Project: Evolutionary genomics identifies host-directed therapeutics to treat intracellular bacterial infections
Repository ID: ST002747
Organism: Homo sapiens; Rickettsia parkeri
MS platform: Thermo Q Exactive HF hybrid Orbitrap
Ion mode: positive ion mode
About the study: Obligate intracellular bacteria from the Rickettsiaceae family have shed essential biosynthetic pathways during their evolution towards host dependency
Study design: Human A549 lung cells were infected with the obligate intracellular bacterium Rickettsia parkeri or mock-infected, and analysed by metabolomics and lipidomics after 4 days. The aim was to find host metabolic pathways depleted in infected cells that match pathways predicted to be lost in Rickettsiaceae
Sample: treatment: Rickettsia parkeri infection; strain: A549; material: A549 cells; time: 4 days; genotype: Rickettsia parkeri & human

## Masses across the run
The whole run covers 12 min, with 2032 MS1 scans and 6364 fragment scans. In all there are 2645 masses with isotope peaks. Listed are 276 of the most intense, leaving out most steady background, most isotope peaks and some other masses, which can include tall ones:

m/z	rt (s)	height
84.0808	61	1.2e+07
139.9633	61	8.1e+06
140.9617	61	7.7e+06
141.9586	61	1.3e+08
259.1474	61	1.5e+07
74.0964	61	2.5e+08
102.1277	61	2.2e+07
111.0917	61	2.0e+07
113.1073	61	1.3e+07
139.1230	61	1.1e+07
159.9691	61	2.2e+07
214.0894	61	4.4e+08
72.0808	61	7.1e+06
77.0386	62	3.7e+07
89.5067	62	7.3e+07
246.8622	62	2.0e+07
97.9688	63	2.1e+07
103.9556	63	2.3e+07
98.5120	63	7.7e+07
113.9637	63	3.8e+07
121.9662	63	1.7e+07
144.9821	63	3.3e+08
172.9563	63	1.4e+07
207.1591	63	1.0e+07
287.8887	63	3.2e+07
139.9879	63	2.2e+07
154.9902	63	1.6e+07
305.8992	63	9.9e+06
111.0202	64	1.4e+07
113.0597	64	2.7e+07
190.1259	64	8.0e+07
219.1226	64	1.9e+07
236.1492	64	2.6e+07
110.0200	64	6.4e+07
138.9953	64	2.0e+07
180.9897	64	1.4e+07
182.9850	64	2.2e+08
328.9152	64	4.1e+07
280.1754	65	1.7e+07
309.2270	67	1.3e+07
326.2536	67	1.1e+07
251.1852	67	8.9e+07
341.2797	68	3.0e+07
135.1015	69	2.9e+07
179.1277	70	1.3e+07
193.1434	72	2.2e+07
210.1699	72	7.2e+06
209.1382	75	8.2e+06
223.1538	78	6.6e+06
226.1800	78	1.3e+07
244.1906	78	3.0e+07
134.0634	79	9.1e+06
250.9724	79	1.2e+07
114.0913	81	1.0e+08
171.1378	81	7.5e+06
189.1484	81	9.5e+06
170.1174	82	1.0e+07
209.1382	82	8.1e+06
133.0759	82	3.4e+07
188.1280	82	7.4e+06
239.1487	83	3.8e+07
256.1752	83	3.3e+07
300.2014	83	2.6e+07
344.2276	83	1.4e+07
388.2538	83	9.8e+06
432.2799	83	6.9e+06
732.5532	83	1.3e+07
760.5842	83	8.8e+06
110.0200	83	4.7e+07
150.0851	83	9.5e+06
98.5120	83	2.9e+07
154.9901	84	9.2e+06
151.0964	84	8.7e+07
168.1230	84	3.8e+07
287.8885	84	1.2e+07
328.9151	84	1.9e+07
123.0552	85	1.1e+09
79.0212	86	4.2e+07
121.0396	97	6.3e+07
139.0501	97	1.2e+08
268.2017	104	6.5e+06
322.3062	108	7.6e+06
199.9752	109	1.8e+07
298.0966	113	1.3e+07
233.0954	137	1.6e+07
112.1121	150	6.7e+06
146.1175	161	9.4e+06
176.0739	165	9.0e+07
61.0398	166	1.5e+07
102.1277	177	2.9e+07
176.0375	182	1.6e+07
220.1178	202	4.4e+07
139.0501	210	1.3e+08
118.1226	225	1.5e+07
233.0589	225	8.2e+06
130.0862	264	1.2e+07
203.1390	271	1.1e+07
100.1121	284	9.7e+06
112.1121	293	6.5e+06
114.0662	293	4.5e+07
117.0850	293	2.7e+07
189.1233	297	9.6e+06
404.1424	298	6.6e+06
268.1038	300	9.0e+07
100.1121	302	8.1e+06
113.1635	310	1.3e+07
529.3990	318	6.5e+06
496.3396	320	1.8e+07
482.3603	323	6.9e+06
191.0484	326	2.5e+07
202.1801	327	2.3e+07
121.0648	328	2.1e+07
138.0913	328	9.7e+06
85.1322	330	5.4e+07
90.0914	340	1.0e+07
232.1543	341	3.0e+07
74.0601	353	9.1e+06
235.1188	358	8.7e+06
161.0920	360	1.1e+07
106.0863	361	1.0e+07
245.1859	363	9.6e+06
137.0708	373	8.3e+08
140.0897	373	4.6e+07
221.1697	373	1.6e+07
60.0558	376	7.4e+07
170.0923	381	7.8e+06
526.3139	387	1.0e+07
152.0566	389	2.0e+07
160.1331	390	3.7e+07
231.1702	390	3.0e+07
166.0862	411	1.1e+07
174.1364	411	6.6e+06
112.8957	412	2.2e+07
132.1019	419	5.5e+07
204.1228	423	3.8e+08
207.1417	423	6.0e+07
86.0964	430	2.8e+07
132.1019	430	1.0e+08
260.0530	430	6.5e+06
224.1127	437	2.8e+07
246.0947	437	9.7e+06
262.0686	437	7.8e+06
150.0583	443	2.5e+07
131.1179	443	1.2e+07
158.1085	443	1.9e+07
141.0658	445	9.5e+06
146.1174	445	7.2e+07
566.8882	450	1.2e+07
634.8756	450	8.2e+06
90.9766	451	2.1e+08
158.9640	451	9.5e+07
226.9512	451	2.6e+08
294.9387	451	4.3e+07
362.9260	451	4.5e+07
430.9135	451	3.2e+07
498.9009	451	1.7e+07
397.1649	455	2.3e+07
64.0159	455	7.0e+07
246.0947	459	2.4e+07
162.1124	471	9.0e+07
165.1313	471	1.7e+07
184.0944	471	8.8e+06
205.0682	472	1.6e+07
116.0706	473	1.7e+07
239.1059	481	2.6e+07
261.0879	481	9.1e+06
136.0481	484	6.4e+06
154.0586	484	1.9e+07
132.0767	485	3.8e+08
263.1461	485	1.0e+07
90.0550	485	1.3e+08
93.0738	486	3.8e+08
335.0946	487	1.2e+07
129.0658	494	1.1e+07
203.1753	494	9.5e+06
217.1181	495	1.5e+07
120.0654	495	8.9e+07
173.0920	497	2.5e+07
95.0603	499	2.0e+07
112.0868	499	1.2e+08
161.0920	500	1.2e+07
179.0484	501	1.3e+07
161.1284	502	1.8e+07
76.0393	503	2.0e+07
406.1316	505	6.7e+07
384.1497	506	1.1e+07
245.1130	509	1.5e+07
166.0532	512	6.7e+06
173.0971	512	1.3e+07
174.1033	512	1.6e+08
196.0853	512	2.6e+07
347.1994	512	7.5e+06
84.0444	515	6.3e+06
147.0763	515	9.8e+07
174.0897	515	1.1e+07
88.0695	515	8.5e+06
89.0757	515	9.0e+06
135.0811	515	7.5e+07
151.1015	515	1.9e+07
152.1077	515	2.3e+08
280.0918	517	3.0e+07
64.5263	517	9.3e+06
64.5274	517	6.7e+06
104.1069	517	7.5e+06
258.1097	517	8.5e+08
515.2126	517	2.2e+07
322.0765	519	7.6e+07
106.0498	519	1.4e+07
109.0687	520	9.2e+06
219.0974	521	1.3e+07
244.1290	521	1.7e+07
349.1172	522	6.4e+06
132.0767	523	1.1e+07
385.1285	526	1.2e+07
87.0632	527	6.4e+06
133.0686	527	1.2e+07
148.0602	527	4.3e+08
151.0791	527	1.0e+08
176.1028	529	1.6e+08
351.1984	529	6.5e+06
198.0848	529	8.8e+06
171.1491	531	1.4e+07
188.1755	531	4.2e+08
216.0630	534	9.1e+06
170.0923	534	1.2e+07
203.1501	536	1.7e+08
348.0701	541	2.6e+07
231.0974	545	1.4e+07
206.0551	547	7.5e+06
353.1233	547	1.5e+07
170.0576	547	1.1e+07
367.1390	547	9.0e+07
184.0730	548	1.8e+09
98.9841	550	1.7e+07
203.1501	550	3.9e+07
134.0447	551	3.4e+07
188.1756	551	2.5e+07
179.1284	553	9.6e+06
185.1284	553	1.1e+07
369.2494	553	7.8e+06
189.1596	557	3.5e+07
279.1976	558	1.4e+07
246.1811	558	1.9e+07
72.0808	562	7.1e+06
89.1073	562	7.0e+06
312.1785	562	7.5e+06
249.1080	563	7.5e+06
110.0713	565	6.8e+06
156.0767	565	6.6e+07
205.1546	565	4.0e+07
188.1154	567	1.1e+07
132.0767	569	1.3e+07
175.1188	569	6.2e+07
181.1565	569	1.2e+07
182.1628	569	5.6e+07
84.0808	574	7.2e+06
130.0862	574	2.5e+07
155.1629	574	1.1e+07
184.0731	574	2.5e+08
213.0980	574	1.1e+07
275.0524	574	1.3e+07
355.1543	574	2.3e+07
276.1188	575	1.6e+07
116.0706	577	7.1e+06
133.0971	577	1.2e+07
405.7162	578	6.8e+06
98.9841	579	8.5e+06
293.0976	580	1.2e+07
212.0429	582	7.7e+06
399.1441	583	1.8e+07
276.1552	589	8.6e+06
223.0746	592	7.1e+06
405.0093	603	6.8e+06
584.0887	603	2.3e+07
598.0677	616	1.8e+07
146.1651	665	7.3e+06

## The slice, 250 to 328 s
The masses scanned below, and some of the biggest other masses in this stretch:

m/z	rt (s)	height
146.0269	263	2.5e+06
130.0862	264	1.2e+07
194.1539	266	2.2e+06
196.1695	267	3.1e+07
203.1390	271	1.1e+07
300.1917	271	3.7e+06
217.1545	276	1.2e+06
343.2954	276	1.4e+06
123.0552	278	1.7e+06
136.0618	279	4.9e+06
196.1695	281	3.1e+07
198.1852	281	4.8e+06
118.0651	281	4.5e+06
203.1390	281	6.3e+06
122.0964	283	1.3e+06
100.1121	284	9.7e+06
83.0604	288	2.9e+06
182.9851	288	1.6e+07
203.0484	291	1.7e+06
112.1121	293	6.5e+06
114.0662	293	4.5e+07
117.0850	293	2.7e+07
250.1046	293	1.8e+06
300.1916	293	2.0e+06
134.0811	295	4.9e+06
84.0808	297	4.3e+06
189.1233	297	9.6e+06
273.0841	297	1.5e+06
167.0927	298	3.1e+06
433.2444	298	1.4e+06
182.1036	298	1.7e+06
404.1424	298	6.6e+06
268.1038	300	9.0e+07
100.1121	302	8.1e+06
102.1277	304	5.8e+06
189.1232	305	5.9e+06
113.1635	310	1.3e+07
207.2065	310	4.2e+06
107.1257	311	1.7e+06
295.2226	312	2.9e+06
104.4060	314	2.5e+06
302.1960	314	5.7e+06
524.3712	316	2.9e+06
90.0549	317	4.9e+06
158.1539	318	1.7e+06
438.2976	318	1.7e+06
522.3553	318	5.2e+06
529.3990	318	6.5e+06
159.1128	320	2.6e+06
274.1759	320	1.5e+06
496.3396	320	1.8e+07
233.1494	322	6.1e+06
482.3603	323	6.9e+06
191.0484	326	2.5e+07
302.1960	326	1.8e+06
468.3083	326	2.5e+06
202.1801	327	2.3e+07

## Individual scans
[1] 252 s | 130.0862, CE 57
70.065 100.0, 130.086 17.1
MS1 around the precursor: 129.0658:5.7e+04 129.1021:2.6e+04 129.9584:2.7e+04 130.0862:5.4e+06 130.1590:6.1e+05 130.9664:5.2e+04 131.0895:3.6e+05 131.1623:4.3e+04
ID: Likely formula C6H11NO2 ([M+H]+, ion C6H12NO2+). Confidence 1.00.
Annotated peaks:
  130.086 = C6H12NO2+ precursor
  70.065 = C4H8N+ (C2H4O2 lost)
Possible structures for C6H11NO2 [M+H]+ (probability):
  Methyl D-prolinate, COC(=O)C1CCCN1 34%
  O=C(O)CC1CCCN1 12%
  something else 54%

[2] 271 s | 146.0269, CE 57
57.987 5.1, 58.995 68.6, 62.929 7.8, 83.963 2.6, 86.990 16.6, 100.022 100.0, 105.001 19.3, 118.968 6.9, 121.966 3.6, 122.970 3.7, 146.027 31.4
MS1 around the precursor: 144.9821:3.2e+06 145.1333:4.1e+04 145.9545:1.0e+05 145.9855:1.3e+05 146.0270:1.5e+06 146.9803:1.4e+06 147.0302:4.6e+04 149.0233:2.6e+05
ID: The ion is C5H8NO2S+. Confidence 1.00.
Annotated peaks:
  146.027 = C5H8NO2S+ precursor
  105.001 = C3H5O2S+ (C2H3N lost)
  100.022 = C4H6NS+ (CH2O2 lost)
  86.990 = C3H3OS+ (C2H5NO lost)
  58.995 = C2H3S+ (C3H5NO2 lost)

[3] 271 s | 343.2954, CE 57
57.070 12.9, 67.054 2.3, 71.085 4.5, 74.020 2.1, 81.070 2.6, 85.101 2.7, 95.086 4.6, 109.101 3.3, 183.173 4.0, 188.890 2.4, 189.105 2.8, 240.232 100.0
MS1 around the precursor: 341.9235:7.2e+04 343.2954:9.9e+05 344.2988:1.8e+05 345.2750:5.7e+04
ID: C19H38N2O3, seen as [M+H]+. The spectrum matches Lauramidopropyl betaine, CCCCCCCCCCCC(=O)NCCC[N+](C)(C)CC(=O)[O-] (MSI level 2). Chain isomers are possible.
Annotated peaks:
  240.232 = C15H30NO+
  183.173 = C12H23O+
  109.101 = C8H13+
  95.086 = C7H11+
  85.101 = C6H13+
  81.070 = C6H9+
  71.085 = C5H11+
  67.054 = C5H7+
  57.070 = C4H9+

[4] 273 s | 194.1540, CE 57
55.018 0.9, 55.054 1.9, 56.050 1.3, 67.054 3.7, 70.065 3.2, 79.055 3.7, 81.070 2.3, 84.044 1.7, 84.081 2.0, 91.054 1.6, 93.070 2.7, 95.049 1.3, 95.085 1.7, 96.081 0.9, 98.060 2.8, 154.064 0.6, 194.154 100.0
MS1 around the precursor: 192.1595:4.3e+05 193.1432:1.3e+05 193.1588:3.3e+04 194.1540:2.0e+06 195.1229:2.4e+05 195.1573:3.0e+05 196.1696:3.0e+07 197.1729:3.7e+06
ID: Likely formula C12H19NO ([M+H]+, ion C12H20NO+). Confidence 0.86.
Annotated peaks:
  194.154 = C12H20NO+ precursor
  98.060 = C5H8NO+ (C7H12 lost)
  96.081 = C6H10N+ (C6H10O lost)
  95.085 = C7H11+ (C5H9NO lost)
  95.049 = C6H7O+ (C6H13N lost)
  93.070 = C7H9+
  91.054 = C7H7+
  84.081 = C5H10N+
  84.044 = C4H6NO+
  81.070 = C6H9+
  79.055 = C6H7+
  70.065 = C4H8N+
  67.054 = C5H7+
  56.050 = C3H6N+
  55.054 = C4H7+
  55.018 = C3H3O+
Possible structures for C12H19NO [M+H]+ (probability):
  1-azatricyclo[7.3.1.05,13]tridecan-2-one, O=C1CCC2CCCC3CCCN1C32 15%
  4-methyl-9-azatricyclo[7.3.0.03,5]dodecan-8-one, CC1C2CCC(=O)N3CCCC3CC12 6%
  C=CCC1CCCC(=O)N2CCCC12 5%
  something else 74%

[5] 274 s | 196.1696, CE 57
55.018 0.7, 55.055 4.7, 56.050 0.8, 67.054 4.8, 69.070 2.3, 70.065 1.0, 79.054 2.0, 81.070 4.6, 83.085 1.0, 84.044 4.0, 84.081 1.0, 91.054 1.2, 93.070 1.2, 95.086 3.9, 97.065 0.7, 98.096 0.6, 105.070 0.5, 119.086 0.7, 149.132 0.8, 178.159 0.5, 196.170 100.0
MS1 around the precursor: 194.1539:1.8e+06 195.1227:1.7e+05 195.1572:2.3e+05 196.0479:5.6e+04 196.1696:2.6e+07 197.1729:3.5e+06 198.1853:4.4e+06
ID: Likely formula C12H21NO ([M+H]+, ion C12H22NO+). Confidence 0.75.
Annotated peaks:
  196.170 = C12H22NO+ precursor
  178.159 = C12H20N+ (H2O lost)
  149.132 = C11H17+ (CH5NO lost)
  119.086 = C9H11+
  105.070 = C8H9+
  98.096 = C6H12N+ (C6H10O lost)
  97.065 = C6H9O+ (C6H13N lost)
  95.086 = C7H11+
  93.070 = C7H9+
  91.054 = C7H7+
  84.081 = C5H10N+
  84.044 = C4H6NO+
  83.085 = C6H11+
  81.070 = C6H9+
  79.054 = C6H7+
  70.065 = C4H8N+
  69.070 = C5H9+
  67.054 = C5H7+
  56.050 = C3H6N+
  55.055 = C4H7+
  55.018 = C3H3O+
Possible structures for C12H21NO [M+H]+ (probability):
  5-[(E)-oct-1-enyl]pyrrolidin-2-one, CCCCCCC=CC1CCC(=O)N1 16%
  something else 84%

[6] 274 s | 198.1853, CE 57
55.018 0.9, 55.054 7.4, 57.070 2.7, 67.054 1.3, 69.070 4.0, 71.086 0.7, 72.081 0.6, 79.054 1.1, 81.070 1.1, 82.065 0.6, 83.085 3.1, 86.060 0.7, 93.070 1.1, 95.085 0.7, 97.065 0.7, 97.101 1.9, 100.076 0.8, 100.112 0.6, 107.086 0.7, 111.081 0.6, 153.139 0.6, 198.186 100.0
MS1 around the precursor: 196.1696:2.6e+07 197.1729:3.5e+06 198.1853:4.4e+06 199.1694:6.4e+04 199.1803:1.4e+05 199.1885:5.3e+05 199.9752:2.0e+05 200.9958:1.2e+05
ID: The ion is C12H24NO+. Confidence 1.00.
Annotated peaks:
  198.186 = C12H24NO+ precursor
  111.081 = C7H11O+ (C5H13N lost)
  107.086 = C8H11+
  100.112 = C6H14N+ (C6H10O lost)
  100.076 = C5H10NO+ (C7H14 lost)
  97.101 = C7H13+
  97.065 = C6H9O+
  95.085 = C7H11+
  93.070 = C7H9+
  86.060 = C4H8NO+
  83.085 = C6H11+
  82.065 = C5H8N+
  81.070 = C6H9+
  79.054 = C6H7+
  72.081 = C4H10N+
  71.086 = C5H11+
  69.070 = C5H9+
  67.054 = C5H7+
  57.070 = C4H9+
  55.054 = C4H7+
  55.018 = C3H3O+
Possible structures (probability):
  Azacyclotridecan-2-one, O=C1CCCCCCCCCCCN1 as [M+H]+ 45%
  5-aminododecanoic acid, CCCCCCCC(N)CCCC(=O)O as [M+H-H2O]+ 3%
  something else 52%

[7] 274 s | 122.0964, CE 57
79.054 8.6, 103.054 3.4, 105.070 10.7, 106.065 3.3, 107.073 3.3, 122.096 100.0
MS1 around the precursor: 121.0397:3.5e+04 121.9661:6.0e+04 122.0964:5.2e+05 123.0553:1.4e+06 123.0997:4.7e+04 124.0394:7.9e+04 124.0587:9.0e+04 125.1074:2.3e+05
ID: C8H11N, seen as [M+H]+. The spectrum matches 2,6-Xylidine, Cc1cccc(C)c1N (MSI level 2). The spectrum does not separate it from 2,4-Dimethylaniline (Cc1ccc(N)c(C)c1).
Annotated peaks:
  122.096 = C8H12N+ precursor
  106.065 = C7H8N+ (CH4 lost)
  105.070 = C8H9+ (NH3 lost)
  79.054 = C6H7+ (C2H5N lost)

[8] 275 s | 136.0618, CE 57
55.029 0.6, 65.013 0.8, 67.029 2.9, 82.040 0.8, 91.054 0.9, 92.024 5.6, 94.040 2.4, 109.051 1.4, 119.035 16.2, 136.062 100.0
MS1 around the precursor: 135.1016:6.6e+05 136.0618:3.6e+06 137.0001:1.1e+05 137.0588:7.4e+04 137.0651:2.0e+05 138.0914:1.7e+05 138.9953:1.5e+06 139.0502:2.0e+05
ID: The ion is C5H6N5+. Confidence 1.00.
Annotated peaks:
  136.062 = C5H6N5+ precursor
  119.035 = C5H3N4+ (NH3 lost)
  109.051 = C4H5N4+ (HCN lost)
  94.040 = C4H4N3+ (CH2N2 lost)
  92.024 = C4H2N3+ (CH4N2 lost)
  82.040 = C3H4N3+ (C2H2N2 lost)
  67.029 = C3H3N2+ (C2H3N3 lost)
  65.013 = C3HN2+ (C2H5N3 lost)

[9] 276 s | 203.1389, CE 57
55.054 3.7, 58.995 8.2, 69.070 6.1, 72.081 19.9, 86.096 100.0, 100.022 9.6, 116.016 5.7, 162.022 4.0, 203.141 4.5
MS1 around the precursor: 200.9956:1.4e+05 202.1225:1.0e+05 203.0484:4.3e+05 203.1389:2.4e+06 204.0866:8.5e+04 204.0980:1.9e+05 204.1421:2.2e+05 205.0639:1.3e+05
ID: The ion is C9H19N2O3+. Confidence 0.98.
Annotated peaks:
  203.141 = C9H19N2O3+ precursor
  86.096 = C5H12N+
  72.081 = C4H10N+
  69.070 = C5H9+

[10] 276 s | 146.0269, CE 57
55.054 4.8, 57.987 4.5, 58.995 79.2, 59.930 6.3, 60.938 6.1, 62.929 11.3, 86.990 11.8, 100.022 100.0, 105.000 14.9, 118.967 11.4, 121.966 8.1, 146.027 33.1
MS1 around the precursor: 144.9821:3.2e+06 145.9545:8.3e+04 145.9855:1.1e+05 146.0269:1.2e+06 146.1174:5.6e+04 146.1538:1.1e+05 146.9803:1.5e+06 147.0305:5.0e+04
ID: The ion is C5H8NO2S+. Confidence 1.00.
Annotated peaks:
  146.027 = C5H8NO2S+ precursor
  105.000 = C3H5O2S+ (C2H3N lost)
  100.022 = C4H6NS+ (CH2O2 lost)
  86.990 = C3H3OS+ (C2H5NO lost)
  58.995 = C2H3S+ (C3H5NO2 lost)
  55.054 = C4H7+ (CHNO2S lost)

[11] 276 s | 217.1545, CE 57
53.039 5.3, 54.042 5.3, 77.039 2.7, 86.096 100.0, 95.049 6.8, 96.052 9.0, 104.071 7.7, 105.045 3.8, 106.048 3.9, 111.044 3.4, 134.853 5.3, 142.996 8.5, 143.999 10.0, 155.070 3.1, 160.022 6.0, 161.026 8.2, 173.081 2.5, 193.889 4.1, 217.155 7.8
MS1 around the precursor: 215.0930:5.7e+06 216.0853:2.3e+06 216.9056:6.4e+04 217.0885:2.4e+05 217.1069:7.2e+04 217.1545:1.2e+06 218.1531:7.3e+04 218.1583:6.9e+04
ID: Likely formula C10H20N2O3 ([M+H]+, ion C10H21N2O3+). Confidence 0.97.
Annotated peaks:
  217.155 = C10H21N2O3+ precursor
  104.071 = C4H10NO2+
  95.049 = C6H7O+
  86.096 = C5H12N+
  53.039 = C4H5+
Possible structures for C10H20N2O3 [M+H]+ (probability):
  ethyl 2-[[(2S)-2-amino-4-methylpentanoyl]amino]acetate, CCOC(=O)CNC(=O)C(N)CC(C)C 5%
  COC(=O)C(C)NC(=O)C(N)CC(C)C 3%
  4-[[(2S)-2-amino-4-methylpentanoyl]amino]butanoic acid, CC(C)CC(N)C(=O)NCCCC(=O)O (in silico) 3%
  something else 89%

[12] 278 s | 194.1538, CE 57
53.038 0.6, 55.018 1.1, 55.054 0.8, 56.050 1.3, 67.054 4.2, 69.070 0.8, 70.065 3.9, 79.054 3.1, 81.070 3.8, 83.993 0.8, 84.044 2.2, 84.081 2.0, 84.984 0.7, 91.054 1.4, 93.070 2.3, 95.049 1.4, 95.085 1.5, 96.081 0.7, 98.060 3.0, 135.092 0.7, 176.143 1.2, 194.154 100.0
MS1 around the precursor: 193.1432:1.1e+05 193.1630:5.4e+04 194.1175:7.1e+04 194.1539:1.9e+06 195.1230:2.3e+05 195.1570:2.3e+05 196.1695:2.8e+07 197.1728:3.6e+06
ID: Likely formula C12H19NO ([M+H]+, ion C12H20NO+). Confidence 0.86.
Annotated peaks:
  194.154 = C12H20NO+ precursor
  176.143 = C12H18N+ (H2O lost)
  98.060 = C5H8NO+ (C7H12 lost)
  96.081 = C6H10N+ (C6H10O lost)
  95.085 = C7H11+ (C5H9NO lost)
  95.049 = C6H7O+ (C6H13N lost)
  93.070 = C7H9+
  91.054 = C7H7+
  84.081 = C5H10N+
  84.044 = C4H6NO+
  81.070 = C6H9+
  79.054 = C6H7+
  70.065 = C4H8N+
  69.070 = C5H9+
  67.054 = C5H7+
  56.050 = C3H6N+
  55.054 = C4H7+
  55.018 = C3H3O+
  53.038 = C4H5+
Possible structures for C12H19NO [M+H]+ (probability):
  1-azatricyclo[7.3.1.05,13]tridecan-2-one, O=C1CCC2CCCC3CCCN1C32 15%
  4-methyl-9-azatricyclo[7.3.0.03,5]dodecan-8-one, CC1C2CCC(=O)N3CCCC3CC12 6%
  C=CCC1CCCC(=O)N2CCCC12 5%
  something else 74%

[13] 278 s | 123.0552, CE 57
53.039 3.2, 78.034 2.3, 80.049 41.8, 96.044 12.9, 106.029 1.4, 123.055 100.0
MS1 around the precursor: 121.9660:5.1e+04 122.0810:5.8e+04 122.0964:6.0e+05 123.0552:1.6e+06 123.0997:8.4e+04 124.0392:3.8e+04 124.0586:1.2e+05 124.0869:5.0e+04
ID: Level 2: Nicotinamide | C6H6N2O | [M+H]+ | NC(=O)c1cccnc1 Stereochemistry is not determined.
Annotated peaks:
  123.055 = C6H7N2O+ precursor
  106.029 = C6H4NO+ (NH3 lost)
  96.044 = C5H6NO+ (HCN lost)
  80.049 = C5H6N+ (HNCO lost)
  78.034 = C5H4N+ (CH3NO lost)
  53.039 = C4H5+ (C2H2N2O lost)

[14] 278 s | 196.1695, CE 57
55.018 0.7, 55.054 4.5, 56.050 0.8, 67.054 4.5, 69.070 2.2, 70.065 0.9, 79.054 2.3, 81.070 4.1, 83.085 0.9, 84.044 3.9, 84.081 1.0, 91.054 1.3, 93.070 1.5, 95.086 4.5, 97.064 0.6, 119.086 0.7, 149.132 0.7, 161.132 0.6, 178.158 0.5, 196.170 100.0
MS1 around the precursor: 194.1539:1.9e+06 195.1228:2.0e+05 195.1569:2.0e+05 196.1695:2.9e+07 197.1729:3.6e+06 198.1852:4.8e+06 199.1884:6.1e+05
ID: Likely formula C12H21NO ([M+H]+, ion C12H22NO+). Confidence 0.75.
Annotated peaks:
  196.170 = C12H22NO+ precursor
  178.158 = C12H20N+ (H2O lost)
  161.132 = C12H17+ (H2O + NH3 lost)
  149.132 = C11H17+ (CH5NO lost)
  119.086 = C9H11+
  97.064 = C6H9O+ (C6H13N lost)
  95.086 = C7H11+
  93.070 = C7H9+
  91.054 = C7H7+
  84.081 = C5H10N+
  84.044 = C4H6NO+
  83.085 = C6H11+
  81.070 = C6H9+
  79.054 = C6H7+
  70.065 = C4H8N+
  69.070 = C5H9+
  67.054 = C5H7+
  56.050 = C3H6N+
  55.054 = C4H7+
  55.018 = C3H3O+
Possible structures for C12H21NO [M+H]+ (probability):
  5-[(E)-oct-1-enyl]pyrrolidin-2-one, CCCCCCC=CC1CCC(=O)N1 16%
  something else 84%

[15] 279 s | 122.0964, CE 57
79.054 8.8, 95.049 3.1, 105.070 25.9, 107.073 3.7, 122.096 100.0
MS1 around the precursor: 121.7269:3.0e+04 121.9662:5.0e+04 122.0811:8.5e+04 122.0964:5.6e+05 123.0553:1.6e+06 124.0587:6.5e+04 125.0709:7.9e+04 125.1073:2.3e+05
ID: The ion is C8H12N+. Confidence 1.00.
Annotated peaks:
  122.096 = C8H12N+ precursor
  105.070 = C8H9+ (NH3 lost)
  79.054 = C6H7+ (C2H5N lost)

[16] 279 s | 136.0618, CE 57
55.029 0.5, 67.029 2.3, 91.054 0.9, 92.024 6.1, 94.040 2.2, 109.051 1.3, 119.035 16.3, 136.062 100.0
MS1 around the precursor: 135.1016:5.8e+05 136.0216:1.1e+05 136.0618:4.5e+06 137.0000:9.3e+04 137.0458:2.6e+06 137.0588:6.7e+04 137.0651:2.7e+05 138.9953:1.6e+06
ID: The ion is C5H6N5+. Confidence 1.00.
Annotated peaks:
  136.062 = C5H6N5+ precursor
  119.035 = C5H3N4+ (NH3 lost)
  109.051 = C4H5N4+ (HCN lost)
  94.040 = C4H4N3+ (CH2N2 lost)
  92.024 = C4H2N3+ (CH4N2 lost)
  67.029 = C3H3N2+ (C2H3N3 lost)

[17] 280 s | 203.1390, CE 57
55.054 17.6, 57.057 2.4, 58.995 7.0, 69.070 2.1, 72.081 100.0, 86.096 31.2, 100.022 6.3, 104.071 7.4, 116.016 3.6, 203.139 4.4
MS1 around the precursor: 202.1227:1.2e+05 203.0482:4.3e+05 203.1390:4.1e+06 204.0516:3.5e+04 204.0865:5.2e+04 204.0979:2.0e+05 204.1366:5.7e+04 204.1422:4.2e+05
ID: The ion is C9H19N2O3+. Confidence 1.00.
Annotated peaks:
  203.139 = C9H19N2O3+ precursor
  104.071 = C4H10NO2+ (C5H9NO lost)
  86.096 = C5H12N+
  72.081 = C4H10N+
  55.054 = C4H7+

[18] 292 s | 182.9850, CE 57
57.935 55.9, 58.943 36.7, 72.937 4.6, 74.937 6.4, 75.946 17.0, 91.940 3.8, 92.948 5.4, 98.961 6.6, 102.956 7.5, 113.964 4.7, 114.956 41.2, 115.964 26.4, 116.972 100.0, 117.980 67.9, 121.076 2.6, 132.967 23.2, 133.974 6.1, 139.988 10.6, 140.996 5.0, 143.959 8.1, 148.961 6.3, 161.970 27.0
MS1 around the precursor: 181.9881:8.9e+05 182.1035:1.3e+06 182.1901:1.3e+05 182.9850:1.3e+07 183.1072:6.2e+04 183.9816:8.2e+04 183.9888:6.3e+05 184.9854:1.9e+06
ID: Reads as inorganic or metal-containing ion. Confidence 0.80.

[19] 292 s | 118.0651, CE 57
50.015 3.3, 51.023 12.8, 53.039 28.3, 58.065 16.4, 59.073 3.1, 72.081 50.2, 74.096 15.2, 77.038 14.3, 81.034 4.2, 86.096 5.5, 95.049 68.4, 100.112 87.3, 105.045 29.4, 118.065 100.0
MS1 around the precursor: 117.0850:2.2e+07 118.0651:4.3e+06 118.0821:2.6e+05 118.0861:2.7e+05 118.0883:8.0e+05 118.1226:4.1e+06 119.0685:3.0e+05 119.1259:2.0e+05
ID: The ion is C8H8N+. The spectrum may be mixed.

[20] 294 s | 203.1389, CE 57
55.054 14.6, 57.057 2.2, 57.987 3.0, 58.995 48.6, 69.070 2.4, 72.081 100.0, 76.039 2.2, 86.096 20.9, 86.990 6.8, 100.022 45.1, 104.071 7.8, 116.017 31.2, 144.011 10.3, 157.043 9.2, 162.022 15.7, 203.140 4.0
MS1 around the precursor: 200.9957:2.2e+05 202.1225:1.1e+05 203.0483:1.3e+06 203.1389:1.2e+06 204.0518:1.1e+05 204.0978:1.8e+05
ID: Likely formula C9H18N2O3 ([M+H]+, ion C9H19N2O3+). The spectrum may be mixed.

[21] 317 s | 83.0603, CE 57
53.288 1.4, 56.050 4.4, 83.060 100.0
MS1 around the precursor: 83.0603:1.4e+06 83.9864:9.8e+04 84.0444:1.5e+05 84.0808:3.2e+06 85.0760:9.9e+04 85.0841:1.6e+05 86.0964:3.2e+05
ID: Likely formula C4H6N2 ([M+H]+, ion C4H7N2+). A better scan would help confirm this. Confidence 0.86.
Annotated peaks:
  83.060 = C4H7N2+ precursor
  56.050 = C3H6N+ (HCN lost)
Possible structures for C4H6N2 [M+H]+ (probability):
  Fomepizole, Cc1cn[nH]c1 31%
  4-methylimidazole, Cc1cnc[nH]1 5%
  N-methylpyrazole, Cn1cccn1 3%
  5-methyl-1H-pyrazole, Cc1ccn[nH]1 3%
  1-Methylimidazole, Cn1ccnc1 3%
  something else 55%

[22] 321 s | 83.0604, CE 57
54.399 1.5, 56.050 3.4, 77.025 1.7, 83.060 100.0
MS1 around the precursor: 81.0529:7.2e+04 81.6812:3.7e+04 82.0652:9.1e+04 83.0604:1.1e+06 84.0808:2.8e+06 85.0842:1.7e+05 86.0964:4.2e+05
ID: Likely formula C4H6N2 ([M+H]+, ion C4H7N2+). A better scan would help confirm this. Confidence 0.82.
Annotated peaks:
  83.060 = C4H7N2+ precursor
  56.050 = C3H6N+ (HCN lost)
Possible structures for C4H6N2 [M+H]+ (probability):
  Fomepizole, Cc1cn[nH]c1 28%
  1-Methylimidazole, Cn1ccnc1 5%
  4-methylimidazole, Cc1cnc[nH]1 4%
  something else 63%

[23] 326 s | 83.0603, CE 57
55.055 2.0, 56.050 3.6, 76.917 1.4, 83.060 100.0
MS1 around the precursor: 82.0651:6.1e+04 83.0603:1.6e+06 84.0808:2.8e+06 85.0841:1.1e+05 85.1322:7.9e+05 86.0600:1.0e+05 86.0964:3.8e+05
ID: Likely formula C4H6N2 ([M+H]+, ion C4H7N2+). Confidence 0.87.
Annotated peaks:
  83.060 = C4H7N2+ precursor
  56.050 = C3H6N+ (HCN lost)
Possible structures for C4H6N2 [M+H]+ (probability):
  Fomepizole, Cc1cn[nH]c1 27%
  4-methylimidazole, Cc1cnc[nH]1 3%
  something else 70%

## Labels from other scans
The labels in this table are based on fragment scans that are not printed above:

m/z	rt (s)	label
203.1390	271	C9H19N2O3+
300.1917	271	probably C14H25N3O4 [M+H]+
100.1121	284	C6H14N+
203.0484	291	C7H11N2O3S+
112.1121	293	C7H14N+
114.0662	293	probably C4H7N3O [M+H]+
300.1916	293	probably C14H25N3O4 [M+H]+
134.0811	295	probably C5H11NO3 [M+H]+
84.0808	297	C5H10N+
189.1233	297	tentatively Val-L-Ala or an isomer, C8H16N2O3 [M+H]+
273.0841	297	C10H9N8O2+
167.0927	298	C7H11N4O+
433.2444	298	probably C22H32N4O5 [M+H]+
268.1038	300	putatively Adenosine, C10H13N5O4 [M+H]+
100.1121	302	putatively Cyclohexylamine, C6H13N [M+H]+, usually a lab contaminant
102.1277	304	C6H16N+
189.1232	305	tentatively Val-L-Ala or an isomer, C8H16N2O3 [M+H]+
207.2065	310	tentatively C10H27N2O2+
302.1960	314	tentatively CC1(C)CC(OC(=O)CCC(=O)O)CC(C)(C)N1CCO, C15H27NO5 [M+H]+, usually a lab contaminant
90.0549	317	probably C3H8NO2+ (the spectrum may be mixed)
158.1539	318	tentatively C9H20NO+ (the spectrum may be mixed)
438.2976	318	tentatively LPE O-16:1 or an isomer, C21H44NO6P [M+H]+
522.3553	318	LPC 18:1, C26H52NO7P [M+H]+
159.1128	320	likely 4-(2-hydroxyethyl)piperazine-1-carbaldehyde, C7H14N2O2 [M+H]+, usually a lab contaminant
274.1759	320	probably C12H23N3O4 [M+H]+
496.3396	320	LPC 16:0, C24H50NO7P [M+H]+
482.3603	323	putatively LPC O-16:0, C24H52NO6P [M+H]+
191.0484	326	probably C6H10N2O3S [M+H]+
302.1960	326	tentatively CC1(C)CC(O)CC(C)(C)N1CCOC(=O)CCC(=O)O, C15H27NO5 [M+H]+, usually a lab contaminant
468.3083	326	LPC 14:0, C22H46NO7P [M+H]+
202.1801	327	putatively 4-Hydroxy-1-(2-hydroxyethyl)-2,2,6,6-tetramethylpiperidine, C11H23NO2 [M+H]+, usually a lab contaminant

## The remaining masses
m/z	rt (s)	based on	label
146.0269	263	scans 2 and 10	C5H8NO2S+
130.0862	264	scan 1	probably C6H11NO2 [M+H]+
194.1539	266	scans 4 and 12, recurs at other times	probably C12H19NO [M+H]+ (perhaps background, or a peak's tail)
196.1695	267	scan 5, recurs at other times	probably C12H21NO [M+H]+ (perhaps background, or a peak's tail)
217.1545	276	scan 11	probably C10H20N2O3 [M+H]+
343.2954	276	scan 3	putatively Lauramidopropyl betaine or an isomer, C19H38N2O3 [M+H]+, usually a lab contaminant
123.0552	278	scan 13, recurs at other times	putatively Nicotinamide, C6H6N2O [M+H]+ (perhaps background, or a peak's tail)
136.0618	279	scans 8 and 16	C5H6N5+
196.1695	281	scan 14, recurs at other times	probably C12H21NO [M+H]+ (perhaps background, or a peak's tail)
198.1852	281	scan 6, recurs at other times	C12H24NO+ (perhaps background, or a peak's tail)
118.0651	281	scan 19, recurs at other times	probably C8H8N+ (the spectrum may be mixed) (perhaps background, or a peak's tail)
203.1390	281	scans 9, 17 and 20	probably C9H18N2O3 [M+H]+ (the spectrum may be mixed)
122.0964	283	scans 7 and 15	putatively 2,6-Xylidine or an isomer, C8H11N [M+H]+
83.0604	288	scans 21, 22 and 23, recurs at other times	probably C4H6N2 [M+H]+ (perhaps background, or a peak's tail)
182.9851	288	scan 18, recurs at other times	probably an inorganic or metal-containing ion (perhaps background, or a peak's tail)
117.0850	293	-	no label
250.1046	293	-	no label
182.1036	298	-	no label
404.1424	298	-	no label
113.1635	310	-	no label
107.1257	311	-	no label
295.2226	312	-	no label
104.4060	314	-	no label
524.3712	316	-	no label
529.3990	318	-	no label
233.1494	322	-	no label